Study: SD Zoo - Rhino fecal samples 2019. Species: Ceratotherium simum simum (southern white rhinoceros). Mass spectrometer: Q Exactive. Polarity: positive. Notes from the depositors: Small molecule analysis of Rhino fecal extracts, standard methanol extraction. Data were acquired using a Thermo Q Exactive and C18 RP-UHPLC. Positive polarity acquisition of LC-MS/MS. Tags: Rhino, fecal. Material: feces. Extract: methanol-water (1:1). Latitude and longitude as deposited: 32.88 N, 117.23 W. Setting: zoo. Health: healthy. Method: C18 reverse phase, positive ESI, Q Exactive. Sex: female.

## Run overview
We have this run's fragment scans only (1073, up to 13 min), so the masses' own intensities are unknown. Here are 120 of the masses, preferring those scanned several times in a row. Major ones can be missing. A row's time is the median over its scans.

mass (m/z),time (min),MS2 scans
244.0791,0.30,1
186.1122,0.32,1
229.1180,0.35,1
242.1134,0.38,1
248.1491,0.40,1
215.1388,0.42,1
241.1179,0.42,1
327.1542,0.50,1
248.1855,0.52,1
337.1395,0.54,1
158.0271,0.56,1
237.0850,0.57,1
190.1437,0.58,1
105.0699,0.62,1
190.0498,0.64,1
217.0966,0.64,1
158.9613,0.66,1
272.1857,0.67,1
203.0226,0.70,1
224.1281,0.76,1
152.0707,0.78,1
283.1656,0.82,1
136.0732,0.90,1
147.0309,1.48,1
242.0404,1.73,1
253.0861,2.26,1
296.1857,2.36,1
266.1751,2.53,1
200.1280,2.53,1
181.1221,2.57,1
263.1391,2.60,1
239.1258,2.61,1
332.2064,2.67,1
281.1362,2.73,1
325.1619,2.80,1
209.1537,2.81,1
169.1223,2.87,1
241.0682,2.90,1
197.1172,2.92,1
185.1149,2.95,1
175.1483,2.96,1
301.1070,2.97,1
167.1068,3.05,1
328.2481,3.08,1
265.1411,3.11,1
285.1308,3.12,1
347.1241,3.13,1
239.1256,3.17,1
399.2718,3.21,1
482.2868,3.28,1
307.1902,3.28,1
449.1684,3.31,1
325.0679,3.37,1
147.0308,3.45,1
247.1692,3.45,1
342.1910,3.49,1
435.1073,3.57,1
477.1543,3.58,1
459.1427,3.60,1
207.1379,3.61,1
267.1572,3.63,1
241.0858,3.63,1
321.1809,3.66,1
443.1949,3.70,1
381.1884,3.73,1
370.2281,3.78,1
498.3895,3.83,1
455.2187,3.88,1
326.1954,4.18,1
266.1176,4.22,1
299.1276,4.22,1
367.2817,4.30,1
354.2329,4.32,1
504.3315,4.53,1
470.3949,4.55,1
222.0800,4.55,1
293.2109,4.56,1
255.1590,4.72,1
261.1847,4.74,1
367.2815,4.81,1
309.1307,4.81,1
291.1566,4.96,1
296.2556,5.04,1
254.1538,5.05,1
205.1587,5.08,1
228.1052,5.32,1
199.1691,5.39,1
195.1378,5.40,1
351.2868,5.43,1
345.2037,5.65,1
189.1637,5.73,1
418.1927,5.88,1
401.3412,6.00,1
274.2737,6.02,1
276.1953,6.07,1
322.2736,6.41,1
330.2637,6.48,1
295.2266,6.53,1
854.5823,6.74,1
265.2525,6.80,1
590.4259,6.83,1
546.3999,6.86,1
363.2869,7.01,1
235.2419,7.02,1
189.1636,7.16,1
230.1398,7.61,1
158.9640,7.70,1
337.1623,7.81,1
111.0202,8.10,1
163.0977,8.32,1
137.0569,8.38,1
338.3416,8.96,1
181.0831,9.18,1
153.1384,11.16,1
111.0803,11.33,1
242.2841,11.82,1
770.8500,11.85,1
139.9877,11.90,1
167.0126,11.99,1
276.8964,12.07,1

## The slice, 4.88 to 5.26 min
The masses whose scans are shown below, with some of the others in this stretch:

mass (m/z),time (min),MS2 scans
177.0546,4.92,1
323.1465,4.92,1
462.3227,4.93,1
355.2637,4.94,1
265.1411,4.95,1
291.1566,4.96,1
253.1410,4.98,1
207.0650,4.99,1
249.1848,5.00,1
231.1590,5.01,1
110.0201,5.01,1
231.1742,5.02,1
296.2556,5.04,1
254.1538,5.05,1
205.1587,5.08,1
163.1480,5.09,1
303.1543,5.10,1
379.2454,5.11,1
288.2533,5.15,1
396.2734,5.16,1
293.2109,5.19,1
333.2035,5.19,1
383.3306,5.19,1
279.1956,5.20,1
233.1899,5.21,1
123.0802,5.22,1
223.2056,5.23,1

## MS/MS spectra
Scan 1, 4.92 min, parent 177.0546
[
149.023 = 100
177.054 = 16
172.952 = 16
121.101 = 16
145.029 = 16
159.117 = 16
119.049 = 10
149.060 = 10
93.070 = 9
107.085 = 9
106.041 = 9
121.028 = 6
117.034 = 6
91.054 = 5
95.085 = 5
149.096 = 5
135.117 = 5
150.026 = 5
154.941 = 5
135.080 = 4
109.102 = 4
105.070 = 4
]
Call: Composition C10H9O3+; not identified further. Confidence 0.96.
Annotated peaks:
177.054: C10H9O3+ precursor
149.060: C9H9O2+ (loss of CO)
149.023: C8H5O3+ (loss of C2H4)
145.029: C9H5O2+ (loss of CH4O)
121.028: C7H5O2+ (loss of C3H4O)
119.049: C8H7O+ (loss of C2H2O2)
117.034: C8H5O+ (loss of C2H4O2)
105.070: C8H9+ (loss of C2O3)
93.070: C7H9+ (loss of C3O3)
91.054: C7H7+ (loss of C3H2O3)
Candidates for C10H10O4 [M+H-H2O]+, with the chance of each:
Monoethyl phthalate, CCOC(=O)c1ccccc1C(=O)O 18%
not listed 82%

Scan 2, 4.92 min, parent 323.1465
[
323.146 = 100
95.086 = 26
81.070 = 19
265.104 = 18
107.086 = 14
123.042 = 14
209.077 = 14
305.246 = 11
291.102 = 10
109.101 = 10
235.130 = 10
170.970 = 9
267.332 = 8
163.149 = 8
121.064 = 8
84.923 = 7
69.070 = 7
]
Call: Tentative composition C15H24NaO6+. Confidence 0.65.
Annotated peaks:
323.146: C15H24NaO6+ precursor
265.104: C12H18NaO5+ (loss of C3H6O)
235.130: C12H20NaO3+ (loss of C3H4O3)
163.149: C12H19+
123.042: C5H8NaO2+
121.064: C8H9O+
109.101: C8H13+
107.086: C8H11+
95.086: C7H11+
81.070: C6H9+
69.070: C5H9+

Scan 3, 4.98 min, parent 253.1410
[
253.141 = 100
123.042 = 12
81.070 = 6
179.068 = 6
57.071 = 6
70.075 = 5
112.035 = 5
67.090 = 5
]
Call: Tentatively Dodecanedioic acid, O=C(O)CCCCCCCCCCC(=O)O or a related isomer (C12H22O4, [M+Na]+). Confidence 0.53.
Annotated peaks:
253.141: C12H22NaO4+ precursor
179.068: C8H12NaO3+ (loss of C4H10O)
123.042: C5H8NaO2+
81.070: C6H9+
57.071: C4H9+

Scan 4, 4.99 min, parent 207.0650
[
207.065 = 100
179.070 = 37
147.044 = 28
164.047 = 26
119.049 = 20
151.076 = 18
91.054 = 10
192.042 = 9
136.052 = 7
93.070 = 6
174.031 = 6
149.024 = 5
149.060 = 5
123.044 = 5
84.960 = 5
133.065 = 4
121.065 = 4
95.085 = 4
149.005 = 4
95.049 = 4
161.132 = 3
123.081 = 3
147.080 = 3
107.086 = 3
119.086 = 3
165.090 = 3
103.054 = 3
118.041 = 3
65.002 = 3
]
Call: Ion C11H11O4+, likely [M+H]+ of C11H10O4; structure open. Confidence 0.94.
Annotated peaks:
207.065: C11H11O4+ precursor
192.042: C10H8O4+•
179.070: C10H11O3+ (loss of CO)
174.031: C10H6O3+•
164.047: C9H8O3+•
151.076: C9H11O2+ (loss of C2O2)
149.060: C9H9O2+ (loss of C2H2O2)
149.024: C8H5O3+ (loss of C3H6O)
147.044: C9H7O2+ (loss of C2H4O2)
136.052: C8H8O2+•
133.065: C9H9O+ (loss of C2H2O3)
123.081: C8H11O+ (loss of C3O3)
123.044: C7H7O2+ (loss of C4H4O2)
121.065: C8H9O+ (loss of C3H2O3)
119.086: C9H11+ (loss of C2O4)
119.049: C8H7O+ (loss of C3H4O3)
107.086: C8H11+ (loss of C3O4)
103.054: C8H7+
95.049: C6H7O+
93.070: C7H9+
91.054: C7H7+
65.002: C4HO+

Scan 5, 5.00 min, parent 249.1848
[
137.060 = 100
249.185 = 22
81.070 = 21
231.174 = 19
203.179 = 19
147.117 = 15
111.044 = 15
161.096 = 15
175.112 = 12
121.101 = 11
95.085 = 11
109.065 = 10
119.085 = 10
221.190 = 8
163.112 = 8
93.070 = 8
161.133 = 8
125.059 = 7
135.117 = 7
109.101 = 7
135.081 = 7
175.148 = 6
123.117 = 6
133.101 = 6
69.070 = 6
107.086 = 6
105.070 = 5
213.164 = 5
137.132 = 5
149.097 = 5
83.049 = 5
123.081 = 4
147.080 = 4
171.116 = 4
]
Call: Composition C16H25O2+; not identified further. Confidence 0.99.
Annotated peaks:
249.185: C16H25O2+ precursor
231.174: C16H23O+ (loss of H2O)
221.190: C15H25O+ (loss of CO)
213.164: C16H21+ (loss of 2 H2O)
203.179: C15H23+ (loss of CH2O2)
175.148: C13H19+ (loss of C3H6O2)
175.112: C12H15O+ (loss of C4H10O)
171.116: C13H15+
163.112: C11H15O+ (loss of C5H10O)
161.133: C12H17+ (loss of C4H8O2)
161.096: C11H13O+ (loss of C5H12O)
149.097: C10H13O+
147.117: C11H15+
147.080: C10H11O+
137.132: C10H17+
137.060: C8H9O2+
135.117: C10H15+
135.081: C9H11O+
133.101: C10H13+
125.059: C7H9O2+
123.117: C9H15+
123.081: C8H11O+
121.101: C9H13+
119.085: C9H11+
111.044: C6H7O2+
109.101: C8H13+
109.065: C7H9O+
107.086: C8H11+
105.070: C8H9+
95.085: C7H11+
93.070: C7H9+
83.049: C5H7O+
81.070: C6H9+
69.070: C5H9+

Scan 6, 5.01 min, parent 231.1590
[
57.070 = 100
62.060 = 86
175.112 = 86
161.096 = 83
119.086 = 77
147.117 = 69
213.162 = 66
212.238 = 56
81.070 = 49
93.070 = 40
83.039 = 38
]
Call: Elutes with scan 3, and the two masses fit one molecule, C12H22O4, as [M+Na]+ there and [M+H]+ here. The ion is then C12H23O4+.
Annotated peaks:
161.096: C11H13O+
147.117: C11H15+
119.086: C9H11+
93.070: C7H9+
81.070: C6H9+
57.070: C4H9+

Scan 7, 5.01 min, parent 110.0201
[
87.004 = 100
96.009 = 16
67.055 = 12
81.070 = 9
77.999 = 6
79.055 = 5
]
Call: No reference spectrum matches. No confident formula.

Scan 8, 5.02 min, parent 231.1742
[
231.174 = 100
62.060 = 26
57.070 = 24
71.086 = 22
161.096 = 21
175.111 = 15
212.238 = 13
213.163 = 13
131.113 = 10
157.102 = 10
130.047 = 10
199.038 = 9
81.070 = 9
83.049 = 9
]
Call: Composition C16H23O+; not identified further. Confidence 0.99.
Annotated peaks:
231.174: C16H23O+ precursor
213.163: C16H21+ (loss of H2O)
175.111: C12H15O+ (loss of C4H8)
161.096: C11H13O+ (loss of C5H10)
157.102: C12H13+ (loss of C4H10O)
83.049: C5H7O+
81.070: C6H9+
71.086: C5H11+
57.070: C4H9+

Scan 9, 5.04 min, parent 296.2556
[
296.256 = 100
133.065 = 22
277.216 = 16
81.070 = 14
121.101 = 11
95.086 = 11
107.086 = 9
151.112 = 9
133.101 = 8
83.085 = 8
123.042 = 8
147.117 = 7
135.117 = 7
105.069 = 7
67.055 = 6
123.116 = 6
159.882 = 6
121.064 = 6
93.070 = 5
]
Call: Likely inorganic or metal-containing ion. This scan alone may not settle the call. Confidence 0.78.

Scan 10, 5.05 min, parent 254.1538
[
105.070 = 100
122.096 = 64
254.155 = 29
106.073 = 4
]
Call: Ion C17H20NO+, likely [M+H]+ of C17H19NO; structure open. Confidence 1.00.
Annotated peaks:
254.155: C17H20NO+ precursor
122.096: C8H12N+
105.070: C8H9+

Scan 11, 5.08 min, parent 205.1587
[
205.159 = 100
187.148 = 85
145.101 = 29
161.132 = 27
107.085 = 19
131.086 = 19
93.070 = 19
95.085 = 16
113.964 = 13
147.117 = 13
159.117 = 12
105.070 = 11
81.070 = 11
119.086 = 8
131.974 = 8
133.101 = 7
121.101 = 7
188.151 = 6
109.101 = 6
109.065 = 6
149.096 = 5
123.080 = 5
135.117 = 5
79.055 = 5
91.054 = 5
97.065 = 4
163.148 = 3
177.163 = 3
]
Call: Composition C14H21O+; not identified further. Confidence 1.00.
Annotated peaks:
205.159: C14H21O+ precursor
187.148: C14H19+ (loss of H2O)
177.163: C13H21+ (loss of CO)
163.148: C12H19+ (loss of C2H2O)
161.132: C12H17+ (loss of C2H4O)
159.117: C12H15+ (loss of C2H6O)
149.096: C10H13O+ (loss of C4H8)
147.117: C11H15+ (loss of C3H6O)
145.101: C11H13+ (loss of C3H8O)
135.117: C10H15+ (loss of C4H6O)
133.101: C10H13+ (loss of C4H8O)
131.086: C10H11+ (loss of C4H10O)
123.080: C8H11O+ (loss of C6H10)
121.101: C9H13+ (loss of C5H8O)
119.086: C9H11+ (loss of C5H10O)
109.101: C8H13+ (loss of C6H8O)
109.065: C7H9O+ (loss of C7H12)
107.085: C8H11+ (loss of C6H10O)
105.070: C8H9+
97.065: C6H9O+
95.085: C7H11+
93.070: C7H9+
91.054: C7H7+
81.070: C6H9+
79.055: C6H7+

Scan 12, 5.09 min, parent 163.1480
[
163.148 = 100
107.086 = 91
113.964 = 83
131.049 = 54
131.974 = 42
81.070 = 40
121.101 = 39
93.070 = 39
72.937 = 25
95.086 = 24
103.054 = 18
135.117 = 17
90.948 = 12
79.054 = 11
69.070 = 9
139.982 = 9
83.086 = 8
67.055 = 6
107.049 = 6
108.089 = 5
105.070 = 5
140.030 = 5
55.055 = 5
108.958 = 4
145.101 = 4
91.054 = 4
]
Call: Tentative composition C12H19+. Confidence 0.81.
Annotated peaks:
163.148: C12H19+ precursor
135.117: C10H15+ (loss of C2H4)
121.101: C9H13+ (loss of C3H6)
107.086: C8H11+ (loss of C4H8)
105.070: C8H9+ (loss of C4H10)
95.086: C7H11+ (loss of C5H8)
93.070: C7H9+ (loss of C5H10)
91.054: C7H7+ (loss of C5H12)
83.086: C6H11+ (loss of C6H8)
81.070: C6H9+ (loss of C6H10)
79.054: C6H7+ (loss of C6H12)
69.070: C5H9+ (loss of C7H10)
67.055: C5H7+ (loss of C7H12)
55.055: C4H7+

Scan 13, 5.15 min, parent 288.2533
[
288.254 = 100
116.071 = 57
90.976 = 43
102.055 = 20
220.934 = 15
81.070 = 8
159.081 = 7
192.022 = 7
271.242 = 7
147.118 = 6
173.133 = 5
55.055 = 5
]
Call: Ion C16H34NO3+, likely [M+H]+ of C16H33NO3; structure open. This scan alone may not settle the call. Confidence 0.87.
Annotated peaks:
288.254: C16H34NO3+ precursor
147.118: C11H15+
116.071: C5H10NO2+
102.055: C4H8NO2+
81.070: C6H9+
55.055: C4H7+
Candidates for C16H33NO3 [M+H]+, with the chance of each:
CCCCCCCC(O)CC(=O)NC(CO)CCCC (in silico) 6%
CCCCCCCC(O)CC(=O)NCCCCCCO (in silico) 4%
not listed 90%

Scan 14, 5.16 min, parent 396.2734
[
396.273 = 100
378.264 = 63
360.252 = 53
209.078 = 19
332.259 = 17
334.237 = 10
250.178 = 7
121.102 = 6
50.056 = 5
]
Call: Tentative composition C22H38NO5+. Confidence 0.78.
Annotated peaks:
396.273: C22H38NO5+ precursor
378.264: C22H36NO4+ (loss of H2O)
334.237: C20H32NO3+ (loss of C2H6O2)
332.259: C21H34NO2+ (loss of CH2O2 + H2O)
121.102: C9H13+

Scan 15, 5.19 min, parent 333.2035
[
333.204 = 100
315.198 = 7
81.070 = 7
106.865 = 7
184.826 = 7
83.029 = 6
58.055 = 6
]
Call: Tentative composition C18H30NaO4+. This scan alone may not settle the call.

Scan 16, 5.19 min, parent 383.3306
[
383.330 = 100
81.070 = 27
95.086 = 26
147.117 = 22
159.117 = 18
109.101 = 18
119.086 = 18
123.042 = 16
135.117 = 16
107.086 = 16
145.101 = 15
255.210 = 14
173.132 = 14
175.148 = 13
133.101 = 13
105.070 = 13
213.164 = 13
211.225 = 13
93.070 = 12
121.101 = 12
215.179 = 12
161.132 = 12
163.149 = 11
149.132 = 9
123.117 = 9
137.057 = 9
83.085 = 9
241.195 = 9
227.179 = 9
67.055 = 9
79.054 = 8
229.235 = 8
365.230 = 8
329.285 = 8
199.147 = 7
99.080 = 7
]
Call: Composition C27H43O+; not identified further. Confidence 1.00.
Annotated peaks:
383.330: C27H43O+ precursor
329.285: C23H37O+ (loss of C4H6)
255.210: C19H27+
241.195: C18H25+
227.179: C17H23+
215.179: C16H23+
213.164: C16H21+
199.147: C15H19+
175.148: C13H19+
173.132: C13H17+
163.149: C12H19+
161.132: C12H17+
159.117: C12H15+
149.132: C11H17+
147.117: C11H15+
145.101: C11H13+
135.117: C10H15+
133.101: C10H13+
123.117: C9H15+
121.101: C9H13+
119.086: C9H11+
109.101: C8H13+
107.086: C8H11+
105.070: C8H9+
99.080: C6H11O+
95.086: C7H11+
93.070: C7H9+
83.085: C6H11+
81.070: C6H9+
79.054: C6H7+
67.055: C5H7+

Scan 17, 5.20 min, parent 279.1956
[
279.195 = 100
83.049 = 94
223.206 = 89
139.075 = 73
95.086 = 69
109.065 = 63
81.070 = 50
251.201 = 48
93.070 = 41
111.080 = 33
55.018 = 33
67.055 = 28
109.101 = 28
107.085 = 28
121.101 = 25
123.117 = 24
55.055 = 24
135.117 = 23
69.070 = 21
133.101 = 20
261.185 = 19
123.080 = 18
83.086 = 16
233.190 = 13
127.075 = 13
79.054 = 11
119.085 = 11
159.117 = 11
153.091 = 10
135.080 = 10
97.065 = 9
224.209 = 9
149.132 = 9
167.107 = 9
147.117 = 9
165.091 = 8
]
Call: Composition C17H27O3+; not identified further. Confidence 0.99.
Annotated peaks:
279.195: C17H27O3+ precursor
261.185: C17H25O2+ (loss of H2O)
251.201: C16H27O2+ (loss of CO)
233.190: C16H25O+ (loss of CH2O2)
223.206: C15H27O+ (loss of C2O2)
167.107: C10H15O2+
165.091: C10H13O2+
159.117: C12H15+
153.091: C9H13O2+
149.132: C11H17+
147.117: C11H15+
139.075: C8H11O2+
135.117: C10H15+
135.080: C9H11O+
133.101: C10H13+
127.075: C7H11O2+
123.117: C9H15+
123.080: C8H11O+
121.101: C9H13+
119.085: C9H11+
111.080: C7H11O+
109.101: C8H13+
109.065: C7H9O+
107.085: C8H11+
97.065: C6H9O+
95.086: C7H11+
93.070: C7H9+
83.086: C6H11+
83.049: C5H7O+
81.070: C6H9+
79.054: C6H7+
69.070: C5H9+
67.055: C5H7+
55.055: C4H7+
55.018: C3H3O+

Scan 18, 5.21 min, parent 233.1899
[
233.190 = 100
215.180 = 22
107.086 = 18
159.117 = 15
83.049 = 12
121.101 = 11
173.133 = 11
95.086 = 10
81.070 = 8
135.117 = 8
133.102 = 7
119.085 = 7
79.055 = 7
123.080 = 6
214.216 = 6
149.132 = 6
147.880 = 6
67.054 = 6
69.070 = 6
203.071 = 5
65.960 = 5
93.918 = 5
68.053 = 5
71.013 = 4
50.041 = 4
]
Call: Composition C16H25O+; not identified further. Confidence 0.99.
Annotated peaks:
233.190: C16H25O+ precursor
215.180: C16H23+ (loss of H2O)
173.133: C13H17+ (loss of C3H8O)
159.117: C12H15+ (loss of C4H10O)
149.132: C11H17+ (loss of C5H8O)
135.117: C10H15+ (loss of C6H10O)
133.102: C10H13+
123.080: C8H11O+
121.101: C9H13+
119.085: C9H11+
107.086: C8H11+
95.086: C7H11+
83.049: C5H7O+
81.070: C6H9+
79.055: C6H7+
69.070: C5H9+
67.054: C5H7+

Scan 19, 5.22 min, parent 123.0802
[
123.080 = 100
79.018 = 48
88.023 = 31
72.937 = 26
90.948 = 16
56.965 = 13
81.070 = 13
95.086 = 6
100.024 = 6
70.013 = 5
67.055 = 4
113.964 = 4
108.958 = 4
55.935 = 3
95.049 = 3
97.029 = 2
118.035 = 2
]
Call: Ion C8H11O+, likely [M+H]+ of C8H10O; structure open.

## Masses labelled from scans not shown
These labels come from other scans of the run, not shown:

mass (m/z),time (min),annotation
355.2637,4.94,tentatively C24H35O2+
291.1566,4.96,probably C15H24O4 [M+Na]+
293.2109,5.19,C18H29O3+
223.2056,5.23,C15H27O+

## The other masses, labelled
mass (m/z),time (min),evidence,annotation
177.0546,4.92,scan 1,C10H9O3+
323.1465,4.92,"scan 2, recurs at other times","tentatively C15H24NaO6+ (perhaps background, or a peak's tail)"
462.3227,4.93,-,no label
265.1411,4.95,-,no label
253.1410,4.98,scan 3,"tentatively Dodecanedioic acid or an isomer, C12H22O4 [M+Na]+"
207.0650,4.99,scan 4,probably C11H10O4 [M+H]+
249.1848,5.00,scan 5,C16H25O2+
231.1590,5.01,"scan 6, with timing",probably [M+H]+ of the molecule that gives 253.1410 (tentatively Dodecanedioic acid or an isomer)
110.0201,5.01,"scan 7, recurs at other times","no label (perhaps background, or a peak's tail)"
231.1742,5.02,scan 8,C16H23O+
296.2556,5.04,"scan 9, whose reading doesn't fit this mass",no label
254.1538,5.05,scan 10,probably C17H19NO [M+H]+
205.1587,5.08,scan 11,C14H21O+
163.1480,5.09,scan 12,tentatively C12H19+
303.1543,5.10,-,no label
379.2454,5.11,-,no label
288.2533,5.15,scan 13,probably C16H33NO3 [M+H]+
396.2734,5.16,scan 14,tentatively C22H38NO5+
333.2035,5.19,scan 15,tentatively C18H30NaO4+
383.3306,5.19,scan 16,C27H43O+
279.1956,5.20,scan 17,C17H27O3+
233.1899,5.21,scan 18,C16H25O+
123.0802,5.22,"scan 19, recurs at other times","probably C8H10O [M+H]+ (perhaps background, or a peak's tail)"

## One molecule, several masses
- At 4.98 min, 2 masses probably come from one molecule, tentatively Dodecanedioic acid or an isomer (C12H22O4): 253.1410 [M+Na]+ and 231.1590 [M+H]+.